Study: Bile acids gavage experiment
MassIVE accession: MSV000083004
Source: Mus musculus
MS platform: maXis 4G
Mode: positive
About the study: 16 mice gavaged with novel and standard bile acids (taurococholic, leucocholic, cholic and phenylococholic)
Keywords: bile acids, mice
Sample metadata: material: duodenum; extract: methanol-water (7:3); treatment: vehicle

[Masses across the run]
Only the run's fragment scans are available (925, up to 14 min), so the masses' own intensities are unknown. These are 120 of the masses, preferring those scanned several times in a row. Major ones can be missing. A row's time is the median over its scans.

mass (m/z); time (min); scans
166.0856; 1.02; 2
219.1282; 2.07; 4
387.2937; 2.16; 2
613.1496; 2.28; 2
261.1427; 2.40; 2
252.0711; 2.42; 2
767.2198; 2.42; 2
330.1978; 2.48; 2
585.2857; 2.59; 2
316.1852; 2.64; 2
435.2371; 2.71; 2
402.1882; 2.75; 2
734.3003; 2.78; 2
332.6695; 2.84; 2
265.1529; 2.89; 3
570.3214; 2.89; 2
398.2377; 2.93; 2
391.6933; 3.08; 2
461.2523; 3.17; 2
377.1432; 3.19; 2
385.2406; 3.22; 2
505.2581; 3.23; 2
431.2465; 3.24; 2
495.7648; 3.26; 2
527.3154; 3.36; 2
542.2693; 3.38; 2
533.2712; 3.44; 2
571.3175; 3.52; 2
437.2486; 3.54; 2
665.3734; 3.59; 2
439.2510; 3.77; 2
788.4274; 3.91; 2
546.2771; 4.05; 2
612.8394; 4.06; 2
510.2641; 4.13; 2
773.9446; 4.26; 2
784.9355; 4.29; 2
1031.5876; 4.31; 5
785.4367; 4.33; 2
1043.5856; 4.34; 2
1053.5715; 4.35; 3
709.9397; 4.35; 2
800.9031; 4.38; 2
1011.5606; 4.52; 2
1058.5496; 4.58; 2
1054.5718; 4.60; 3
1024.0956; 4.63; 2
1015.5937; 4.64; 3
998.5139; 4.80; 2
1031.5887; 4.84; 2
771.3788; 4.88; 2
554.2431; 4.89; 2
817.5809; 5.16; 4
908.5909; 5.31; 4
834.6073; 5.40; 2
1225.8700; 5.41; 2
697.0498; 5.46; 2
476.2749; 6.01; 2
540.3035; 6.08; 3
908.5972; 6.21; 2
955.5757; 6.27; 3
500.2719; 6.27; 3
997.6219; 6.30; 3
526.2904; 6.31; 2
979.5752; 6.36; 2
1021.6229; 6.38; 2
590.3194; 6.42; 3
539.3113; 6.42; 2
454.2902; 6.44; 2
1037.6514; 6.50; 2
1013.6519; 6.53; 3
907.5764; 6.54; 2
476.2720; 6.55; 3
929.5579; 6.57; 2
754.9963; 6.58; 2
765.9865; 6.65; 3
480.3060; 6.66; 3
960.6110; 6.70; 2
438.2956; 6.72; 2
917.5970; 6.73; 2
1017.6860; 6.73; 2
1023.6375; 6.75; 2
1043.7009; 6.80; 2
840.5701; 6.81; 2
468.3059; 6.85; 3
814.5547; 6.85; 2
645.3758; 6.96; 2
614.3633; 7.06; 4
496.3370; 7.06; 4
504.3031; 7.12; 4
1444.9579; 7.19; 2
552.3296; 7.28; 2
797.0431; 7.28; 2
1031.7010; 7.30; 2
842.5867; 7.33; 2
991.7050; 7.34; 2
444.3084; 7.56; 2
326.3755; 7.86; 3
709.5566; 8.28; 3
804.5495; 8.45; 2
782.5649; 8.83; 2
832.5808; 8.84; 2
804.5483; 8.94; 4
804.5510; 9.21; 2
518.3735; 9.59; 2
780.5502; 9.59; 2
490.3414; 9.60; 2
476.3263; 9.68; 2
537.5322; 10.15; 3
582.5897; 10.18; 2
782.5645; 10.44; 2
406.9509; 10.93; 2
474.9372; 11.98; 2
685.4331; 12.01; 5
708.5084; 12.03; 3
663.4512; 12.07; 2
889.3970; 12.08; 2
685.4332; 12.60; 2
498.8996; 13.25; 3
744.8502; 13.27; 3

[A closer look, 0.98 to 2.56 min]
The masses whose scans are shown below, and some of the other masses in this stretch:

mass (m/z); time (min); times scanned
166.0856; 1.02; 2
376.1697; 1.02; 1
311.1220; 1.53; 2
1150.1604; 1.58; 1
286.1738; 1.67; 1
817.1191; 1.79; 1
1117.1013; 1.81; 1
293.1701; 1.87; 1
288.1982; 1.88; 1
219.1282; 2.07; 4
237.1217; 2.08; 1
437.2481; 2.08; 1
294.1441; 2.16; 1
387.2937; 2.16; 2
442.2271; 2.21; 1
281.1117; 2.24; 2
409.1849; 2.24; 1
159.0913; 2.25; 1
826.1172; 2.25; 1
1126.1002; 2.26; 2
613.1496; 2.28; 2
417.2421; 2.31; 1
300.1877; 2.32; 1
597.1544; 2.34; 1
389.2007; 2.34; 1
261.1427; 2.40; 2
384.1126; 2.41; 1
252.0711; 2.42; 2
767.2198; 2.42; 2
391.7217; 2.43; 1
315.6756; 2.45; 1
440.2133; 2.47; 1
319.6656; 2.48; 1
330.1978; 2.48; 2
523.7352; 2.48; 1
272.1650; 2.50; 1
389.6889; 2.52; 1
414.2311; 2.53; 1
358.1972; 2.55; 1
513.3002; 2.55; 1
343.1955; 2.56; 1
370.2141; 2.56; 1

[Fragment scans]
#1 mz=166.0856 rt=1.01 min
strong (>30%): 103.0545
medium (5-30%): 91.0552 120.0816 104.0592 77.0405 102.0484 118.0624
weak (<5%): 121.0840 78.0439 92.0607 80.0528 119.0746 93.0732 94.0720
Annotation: Tentatively Phenylalanine, NC(Cc1ccccc1)C(=O)O or a related isomer (C9H11NO2, [M+H]+). A better scan would help confirm this.
Possible structures for C9H11NO2 [M+H]+ (probability):
  0.29 Phenylalanine, NC(Cc1ccccc1)C(=O)O
  0.71 none of these
Fragment ions:
  120.0816 = C8H10N+ (loss of CH2O2)
  103.0545 = C8H7+ (loss of CH5NO2)
  91.0552 = C7H7+ (loss of C2H5NO2)

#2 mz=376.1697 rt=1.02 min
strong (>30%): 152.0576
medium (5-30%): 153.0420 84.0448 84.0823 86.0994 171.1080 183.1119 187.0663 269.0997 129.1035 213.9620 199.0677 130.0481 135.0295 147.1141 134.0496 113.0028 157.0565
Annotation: Best ion formula, uncertain: C15H26N3O8+. This spectrum alone may not be enough to confirm it.
Possible structures for C15H25N3O8 [M+H]+ (probability):
  0.10 Val-Glu-Glu, CC(C)C(N)C(=O)NC(CCC(=O)O)C(=O)NC(CCC(=O)O)C(=O)O
  0.90 none of these
Fragment ions:
  183.1119 = C9H15N2O2+
  153.0420 = C7H7NO3+•
  152.0576 = C7H8N2O2+•
  135.0295 = C4H7O5+
  84.0448 = C4H6NO+

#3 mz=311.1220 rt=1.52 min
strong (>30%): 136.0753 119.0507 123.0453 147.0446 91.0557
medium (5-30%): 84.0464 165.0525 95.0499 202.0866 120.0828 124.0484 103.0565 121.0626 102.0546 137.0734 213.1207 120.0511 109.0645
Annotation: The ion is C14H19N2O6+. A better scan would help confirm this.

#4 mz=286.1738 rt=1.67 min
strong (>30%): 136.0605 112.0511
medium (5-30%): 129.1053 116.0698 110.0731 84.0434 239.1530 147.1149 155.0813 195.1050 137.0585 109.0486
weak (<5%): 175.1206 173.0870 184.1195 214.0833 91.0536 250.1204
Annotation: Best ion formula, uncertain: C13H24N3O4+. This spectrum alone may not be enough to confirm it.
Fragment ions:
  214.0833 = C8H12N3O4+ (loss of C5H12)
  155.0813 = C7H11N2O2+
  136.0605 = C4H10NO4+
  116.0698 = C5H10NO2+
  112.0511 = C4H6N3O+
  91.0536 = C7H7+

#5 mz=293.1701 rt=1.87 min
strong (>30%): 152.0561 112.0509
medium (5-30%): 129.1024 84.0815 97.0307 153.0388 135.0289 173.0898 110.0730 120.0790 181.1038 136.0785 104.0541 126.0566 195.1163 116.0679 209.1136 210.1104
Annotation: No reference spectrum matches. No confident formula. Fragments with one fitting formula: 129.1024 C6H13N2O+, 84.0815 C5H10N+. Possible markers: 84.0815 (lysine or pipecolate immonium).

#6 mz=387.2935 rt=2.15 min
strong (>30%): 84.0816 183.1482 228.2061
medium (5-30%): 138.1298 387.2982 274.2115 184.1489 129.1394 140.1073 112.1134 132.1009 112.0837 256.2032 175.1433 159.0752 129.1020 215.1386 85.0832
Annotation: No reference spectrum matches. No confident formula. Fragments with one fitting formula: 140.1073 C8H14NO+, 129.1394 C7H17N2+.

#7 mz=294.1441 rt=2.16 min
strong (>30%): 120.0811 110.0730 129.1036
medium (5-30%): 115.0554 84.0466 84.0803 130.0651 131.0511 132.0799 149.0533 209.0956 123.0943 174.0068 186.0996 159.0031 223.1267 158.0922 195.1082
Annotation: Ion C14H20N3O4+, likely [M+H]+ of C14H19N3O4; structure open. Class: Carboxylic acids and derivatives. A better scan would help confirm this.
Possible structures for C14H19N3O4 [M+H]+ (probability):
  0.38 Gln-Phe, NC(=O)CCC(N)C(=O)NC(Cc1ccccc1)C(=O)O
  0.62 none of these
Fragment ions:
  158.0922 = C6H12N3O2+
  132.0799 = C9H10N+
  130.0651 = C9H8N+
  120.0811 = C8H10N+
  84.0803 = C5H10N+

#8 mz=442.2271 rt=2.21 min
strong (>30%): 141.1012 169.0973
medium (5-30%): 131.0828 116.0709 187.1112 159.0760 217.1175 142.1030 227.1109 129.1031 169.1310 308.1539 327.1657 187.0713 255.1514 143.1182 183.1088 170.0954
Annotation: Ion C19H32N5O7+, likely [M+H]+ of C19H31N5O7; structure open. Class: Polypeptides. A better scan would help confirm this.
Possible structures for C19H31N5O7 [M+H]+ (probability):
  0.09 CC(N)C(=O)NC(CO)C(=O)N1CCCC1C(=O)NC(C)C(=O)N1CCCC1C(=O)O (in silico)
  0.05 CC(NC(=O)C1CCCN1C(=O)C(C)NC(=O)C(N)CO)C(=O)N1CCCC1C(=O)O (in silico)
  0.86 none of these
Fragment ions:
  327.1657 = C14H23N4O5+
  217.1175 = C9H17N2O4+
  187.1112 = C13H15O+
  187.0713 = C7H11N2O4+
  183.1088 = C4H15N4O4+
  169.0973 = C8H13N2O2+
  159.0760 = C6H11N2O3+
  143.1182 = C7H15N2O+
  129.1031 = C6H13N2O+
  116.0709 = C5H10NO2+

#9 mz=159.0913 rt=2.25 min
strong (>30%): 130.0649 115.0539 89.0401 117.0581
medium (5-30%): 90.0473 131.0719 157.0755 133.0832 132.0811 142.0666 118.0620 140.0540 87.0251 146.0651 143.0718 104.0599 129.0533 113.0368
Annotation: Ion C10H11N2+, likely [M+H]+ of C10H10N2; structure open. A better scan would help confirm this.
Possible structures for C10H10N2 [M+H]+ (probability):
  0.08 Nicotyrine, Cn1cccc1-c1cccnc1
  0.04 1,5-Naphthalenediamine, Nc1cccc2c(N)cccc12
  0.03 2-methyl-8-quinolinamine, Cc1ccc2cccc(N)c2n1
  0.85 none of these
Fragment ions:
  132.0811 = C9H10N+ (loss of HCN)
  130.0649 = C9H8N+ (loss of CH3N)
  117.0581 = C8H7N+•
  115.0539 = C9H7+ (loss of CH4N2)
  90.0473 = C7H6+•

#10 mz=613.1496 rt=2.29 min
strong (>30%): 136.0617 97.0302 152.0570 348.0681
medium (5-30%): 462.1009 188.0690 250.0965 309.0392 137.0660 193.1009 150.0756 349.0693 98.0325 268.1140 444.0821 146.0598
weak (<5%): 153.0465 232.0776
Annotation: Ion C20H26N10O11P+, likely [M+H]+ of C20H25N10O11P; structure open. Class: Purine nucleotides.
Possible structures for C20H25N10O11P [M+H]+ (probability):
  0.14 Nc1nc2c(ncn2C2OC(CO)C(OP(=O)(O)OCC3OC(n4cnc5c(N)ncnc54)C(O)C3O)C2O)c(=O)[nH]1
  0.10 Nc1nc2c(ncn2C2OC(CO)C(O)C2OP(=O)(O)OCC2OC(n3cnc4c(N)ncnc43)C(O)C2O)c(=O)[nH]1
  0.08 Nc1nc2c(ncn2C2OC(COP(=O)(O)OC3C(CO)OC(n4cnc5c(N)ncnc54)C3O)C(O)C2O)c(=O)[nH]1
  0.68 none of these
Fragment ions:
  268.1140 = C8H18N3O7+
  232.0776 = C4H14N3O8+
  152.0570 = C5H6N5O+
  150.0756 = C5H12NO4+
  136.0617 = C5H6N5+

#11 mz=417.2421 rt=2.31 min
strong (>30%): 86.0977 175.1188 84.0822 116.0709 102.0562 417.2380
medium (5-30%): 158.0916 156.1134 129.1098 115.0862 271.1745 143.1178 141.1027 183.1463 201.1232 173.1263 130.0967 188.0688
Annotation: Ion C17H33N6O6+, likely [M+H]+ of C17H32N6O6; structure open. A better scan would help confirm this.
Possible structures for C17H32N6O6 [M+H]+ (probability):
  0.16 CC(C)CC(NC(=O)CCC(N)C(=O)O)C(=O)NC(CCCN=C(N)N)C(=O)O
  0.04 glutamylleucylarginine, CC(C)CC(NC(=O)C(N)CCC(=O)O)C(=O)NC(CCCN=C(N)N)C(=O)O
  0.80 none of these
Fragment ions:
  201.1232 = C9H17N2O3+
  175.1188 = C6H15N4O2+
  156.1134 = C7H14N3O+
  143.1178 = C7H15N2O+
  141.1027 = C7H13N2O+
  130.0967 = C5H12N3O+
  116.0709 = C5H10NO2+
  115.0862 = C5H11N2O+

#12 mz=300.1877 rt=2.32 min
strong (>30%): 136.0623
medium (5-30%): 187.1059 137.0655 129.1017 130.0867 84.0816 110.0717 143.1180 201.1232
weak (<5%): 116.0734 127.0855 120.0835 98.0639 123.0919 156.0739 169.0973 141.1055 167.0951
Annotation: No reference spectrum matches. No confident formula. Fragments with one fitting formula: 143.1180 C7H15N2O+, 84.0816 C5H10N+.

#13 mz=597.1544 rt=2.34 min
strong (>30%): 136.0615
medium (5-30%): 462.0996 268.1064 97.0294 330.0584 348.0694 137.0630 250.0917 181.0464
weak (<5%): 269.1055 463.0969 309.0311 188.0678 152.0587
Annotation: Tentatively Nc1ncnc2c1ncn2C1OC(COP(=O)(O)OC2C(CO)OC(n3cnc4c(N)ncnc43)C2O)C(O)C1O or a related isomer (C20H25N10O10P, [M+H]+). Class: Purine nucleotides.
Possible structures for C20H25N10O10P [M+H]+ (probability):
  0.32 Nc1ncnc2c1ncn2C1OC(COP(=O)(O)OC2C(CO)OC(n3cnc4c(N)ncnc43)C2O)C(O)C1O
  0.10 Nc1ncnc2c1ncn2C1OC(COP(=O)(O)OC2C(O)C(CO)OC2n2cnc3c(N)ncnc32)C(O)C1O
  0.04 Nc1ncnc2c1ncn2C1OC(COP(=O)(O)OCC2OC(n3cnc4c(N)ncnc43)C(O)C2O)C(O)C1O
  0.04 COC1OC(n2cnc3c(N)ncnc32)C(O)C1OP(=O)(O)OCC1OC(n2cnc3c(N)ncnc32)C(O)C1O
  0.50 none of these
Fragment ions:
  97.0294 = C5H5O2+

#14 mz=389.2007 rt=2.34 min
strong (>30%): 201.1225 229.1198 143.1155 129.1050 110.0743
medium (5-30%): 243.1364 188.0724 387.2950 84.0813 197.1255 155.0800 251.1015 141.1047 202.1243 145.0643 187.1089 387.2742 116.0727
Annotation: Best ion formula, uncertain: C16H29N4O7+. A better scan would help confirm this.

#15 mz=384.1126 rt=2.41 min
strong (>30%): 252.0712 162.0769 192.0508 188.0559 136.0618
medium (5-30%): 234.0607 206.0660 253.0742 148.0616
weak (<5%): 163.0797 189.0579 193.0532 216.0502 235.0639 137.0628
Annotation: Level 2: S-N6-succinyladenosine | C14H17N5O8 | [M+H]+ | C1(n2cnc3c(NC(CC(=O)O)C(=O)O)ncnc32)OC(CO)C(O)C1O. Class: Nucleosides, nucleotides, and analogues / Purine nucleosides.
Fragment ions:
  252.0712 = C8H14NO8+
  234.0607 = C8H12NO7+
  206.0660 = C7H12NO6+
  148.0616 = C6H6N5+
  136.0618 = C5H6N5+ protonated adenine

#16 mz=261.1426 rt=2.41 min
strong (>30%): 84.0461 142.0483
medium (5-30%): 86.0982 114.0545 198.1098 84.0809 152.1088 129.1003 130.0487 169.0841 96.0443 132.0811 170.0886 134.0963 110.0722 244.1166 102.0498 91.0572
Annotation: The ion is C11H21N2O5+. A better scan would help confirm this. Much of the strong signal is not assigned to this ion.

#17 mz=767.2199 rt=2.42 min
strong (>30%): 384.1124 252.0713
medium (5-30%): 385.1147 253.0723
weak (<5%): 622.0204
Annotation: Appears at about the same time as scan 15, and the two masses fit one molecule, C14H17N5O8, as [M+H]+ there and [2M+H]+ here. Tentatively S-N6-succinyladenosine, O=C(O)CC(Nc1ncnc2c1ncn2C1OC(CO)C(O)C1O)C(=O)O (C14H17N5O8, [2M+H]+). This ion alone may not settle the call.
Fragment ions:
  252.0713 = C8H14NO8+

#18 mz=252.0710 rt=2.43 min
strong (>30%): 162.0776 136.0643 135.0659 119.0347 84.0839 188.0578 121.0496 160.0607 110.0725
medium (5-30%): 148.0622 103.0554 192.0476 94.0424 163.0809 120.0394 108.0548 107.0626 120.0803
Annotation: Ion C9H10N5O4+, likely [M+H]+ of C9H9N5O4; structure open. A better scan would help confirm this.
Possible structures for C9H9N5O4 [M+H]+ (probability):
  0.33 2-(9H-purin-6-ylamino)butanedioic acid, O=C(O)CC(Nc1ncnc2[nH]cnc12)C(=O)O
  0.05 2-([1,2,4]triazolo[4,3-a]pyrazin-8-ylamino)butanedioic acid, O=C(O)CC(Nc1nccn2cnnc12)C(=O)O
  0.62 none of these
Fragment ions:
  188.0578 = C8H6N5O+ (loss of CH2O2 + H2O)
  162.0776 = C7H8N5+ (loss of C2H2O4)
  148.0622 = C6H6N5+
  135.0659 = C6H7N4+
  108.0548 = C5H6N3+

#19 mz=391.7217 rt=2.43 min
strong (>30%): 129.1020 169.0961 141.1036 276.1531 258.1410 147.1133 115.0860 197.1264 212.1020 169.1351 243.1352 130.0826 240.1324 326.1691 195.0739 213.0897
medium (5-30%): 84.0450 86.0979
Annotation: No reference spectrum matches. No confident formula. Fragments with one fitting formula: 115.0860 C5H11N2O+, 84.0450 C4H6NO+. Possible markers: 84.0450 (glutamate or glutamine fragment).

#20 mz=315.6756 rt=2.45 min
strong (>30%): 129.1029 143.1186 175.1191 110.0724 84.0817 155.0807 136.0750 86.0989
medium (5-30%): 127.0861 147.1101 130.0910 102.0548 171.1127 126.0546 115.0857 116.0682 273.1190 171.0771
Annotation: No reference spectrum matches. No confident formula. Fragments with one fitting formula: 102.0548 C4H8NO2+.

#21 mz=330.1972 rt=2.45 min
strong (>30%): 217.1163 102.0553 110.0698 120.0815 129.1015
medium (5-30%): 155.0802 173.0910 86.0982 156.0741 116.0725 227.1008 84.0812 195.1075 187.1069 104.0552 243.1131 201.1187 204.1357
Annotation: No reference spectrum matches. No confident formula. Fragments with one fitting formula: 120.0815 C8H10N+, 102.0553 C4H8NO2+, 84.0812 C5H10N+. Possible markers: 120.0815 (phenylalanine immonium), 84.0812 (lysine or pipecolate immonium).

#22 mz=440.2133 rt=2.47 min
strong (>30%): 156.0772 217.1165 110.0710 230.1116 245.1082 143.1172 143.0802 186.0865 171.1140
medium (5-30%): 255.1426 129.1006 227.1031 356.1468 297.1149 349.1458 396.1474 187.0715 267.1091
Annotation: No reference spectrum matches. No confident formula. Fragments with one fitting formula: 110.0710 C5H8N3+. Possible markers: 110.0710 (histidine immonium).

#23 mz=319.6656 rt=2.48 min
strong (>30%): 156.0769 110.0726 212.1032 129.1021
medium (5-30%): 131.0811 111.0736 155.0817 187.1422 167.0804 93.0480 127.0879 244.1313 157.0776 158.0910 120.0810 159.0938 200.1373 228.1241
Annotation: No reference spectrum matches. No confident formula.

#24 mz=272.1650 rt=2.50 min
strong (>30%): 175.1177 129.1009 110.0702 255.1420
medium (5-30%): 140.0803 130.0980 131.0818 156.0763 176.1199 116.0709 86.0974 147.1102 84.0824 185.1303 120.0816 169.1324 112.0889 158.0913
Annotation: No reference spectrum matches. No confident formula. Fragments with one fitting formula: 120.0816 C8H10N+, 116.0709 C5H10NO2+.

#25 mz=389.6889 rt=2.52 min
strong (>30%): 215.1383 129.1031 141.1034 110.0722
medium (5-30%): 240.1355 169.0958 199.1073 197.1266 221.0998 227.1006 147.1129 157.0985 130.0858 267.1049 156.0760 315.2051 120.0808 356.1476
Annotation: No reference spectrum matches. No confident formula. Fragments with one fitting formula: 147.1129 C6H15N2O2+, 129.1031 C6H13N2O+, 120.0808 C8H10N+. Possible markers: 120.0808 (phenylalanine immonium).

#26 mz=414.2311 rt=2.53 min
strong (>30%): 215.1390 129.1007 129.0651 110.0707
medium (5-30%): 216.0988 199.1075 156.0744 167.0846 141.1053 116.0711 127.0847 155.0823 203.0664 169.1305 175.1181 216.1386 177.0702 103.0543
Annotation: Best ion formula, uncertain: C18H32N5O6+. A better scan would help confirm this.
Fragment ions:
  216.1386 = C14H18NO+
  216.0988 = C8H14N3O4+
  215.1390 = C10H19N2O3+
  203.0664 = C7H11N2O5+
  199.1075 = C9H15N2O3+
  177.0702 = C14H9+
  175.1181 = C6H15N4O2+
  155.0823 = C7H11N2O2+
  129.0651 = C5H9N2O2+
  116.0711 = C5H10NO2+
  110.0707 = C5H8N3+
  103.0543 = C8H7+

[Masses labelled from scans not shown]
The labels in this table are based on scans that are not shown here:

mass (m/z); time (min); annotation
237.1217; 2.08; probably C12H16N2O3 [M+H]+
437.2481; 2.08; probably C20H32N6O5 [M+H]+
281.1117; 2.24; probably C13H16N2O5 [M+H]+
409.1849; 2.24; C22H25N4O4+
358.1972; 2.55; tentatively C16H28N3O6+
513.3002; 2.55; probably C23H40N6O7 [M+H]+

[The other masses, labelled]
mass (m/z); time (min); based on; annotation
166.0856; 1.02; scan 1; tentatively Phenylalanine or an isomer, C9H11NO2 [M+H]+
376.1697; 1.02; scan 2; tentatively C15H26N3O8+
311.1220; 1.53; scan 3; probably C14H19N2O6+
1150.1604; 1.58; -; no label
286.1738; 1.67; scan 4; tentatively C13H24N3O4+
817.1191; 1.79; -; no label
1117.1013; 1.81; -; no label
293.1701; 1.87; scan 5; no label
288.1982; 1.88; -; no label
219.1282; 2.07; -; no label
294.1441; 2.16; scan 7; probably C14H19N3O4 [M+H]+
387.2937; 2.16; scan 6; no label
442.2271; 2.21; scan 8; probably C19H31N5O7 [M+H]+
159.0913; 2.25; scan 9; probably C10H10N2 [M+H]+
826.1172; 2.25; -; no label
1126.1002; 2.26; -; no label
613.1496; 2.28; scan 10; probably C20H25N10O11P [M+H]+
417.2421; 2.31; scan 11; probably C17H32N6O6 [M+H]+
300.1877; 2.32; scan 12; no label
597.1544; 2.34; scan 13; tentatively Nc1ncnc2c1ncn2C1OC(COP(=O)(O)OC2C(CO)OC(n3cnc4c(N)ncnc43)C2O)C(O)C1O or an isomer, C20H25N10O10P [M+H]+
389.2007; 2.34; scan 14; tentatively C16H29N4O7+
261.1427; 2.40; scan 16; probably C11H21N2O5+ (the spectrum may be mixed)
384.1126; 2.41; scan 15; putatively S-N6-succinyladenosine, C14H17N5O8 [M+H]+
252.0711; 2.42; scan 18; probably C9H9N5O4 [M+H]+
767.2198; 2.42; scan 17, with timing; probably [2M+H]+ of the molecule that gives 384.1126 (putatively S-N6-succinyladenosine)
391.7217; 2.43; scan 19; no label
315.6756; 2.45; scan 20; no label
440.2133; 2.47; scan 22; no label
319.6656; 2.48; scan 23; no label
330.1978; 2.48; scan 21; no label
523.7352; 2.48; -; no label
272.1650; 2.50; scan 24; no label
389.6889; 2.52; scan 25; no label
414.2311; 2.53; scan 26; tentatively C18H32N5O6+
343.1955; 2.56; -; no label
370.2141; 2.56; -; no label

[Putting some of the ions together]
- At 2.41 min, 2 masses probably come from one molecule, putatively S-N6-succinyladenosine (C14H17N5O8): 384.1126 [M+H]+ and 767.2198 [2M+H]+.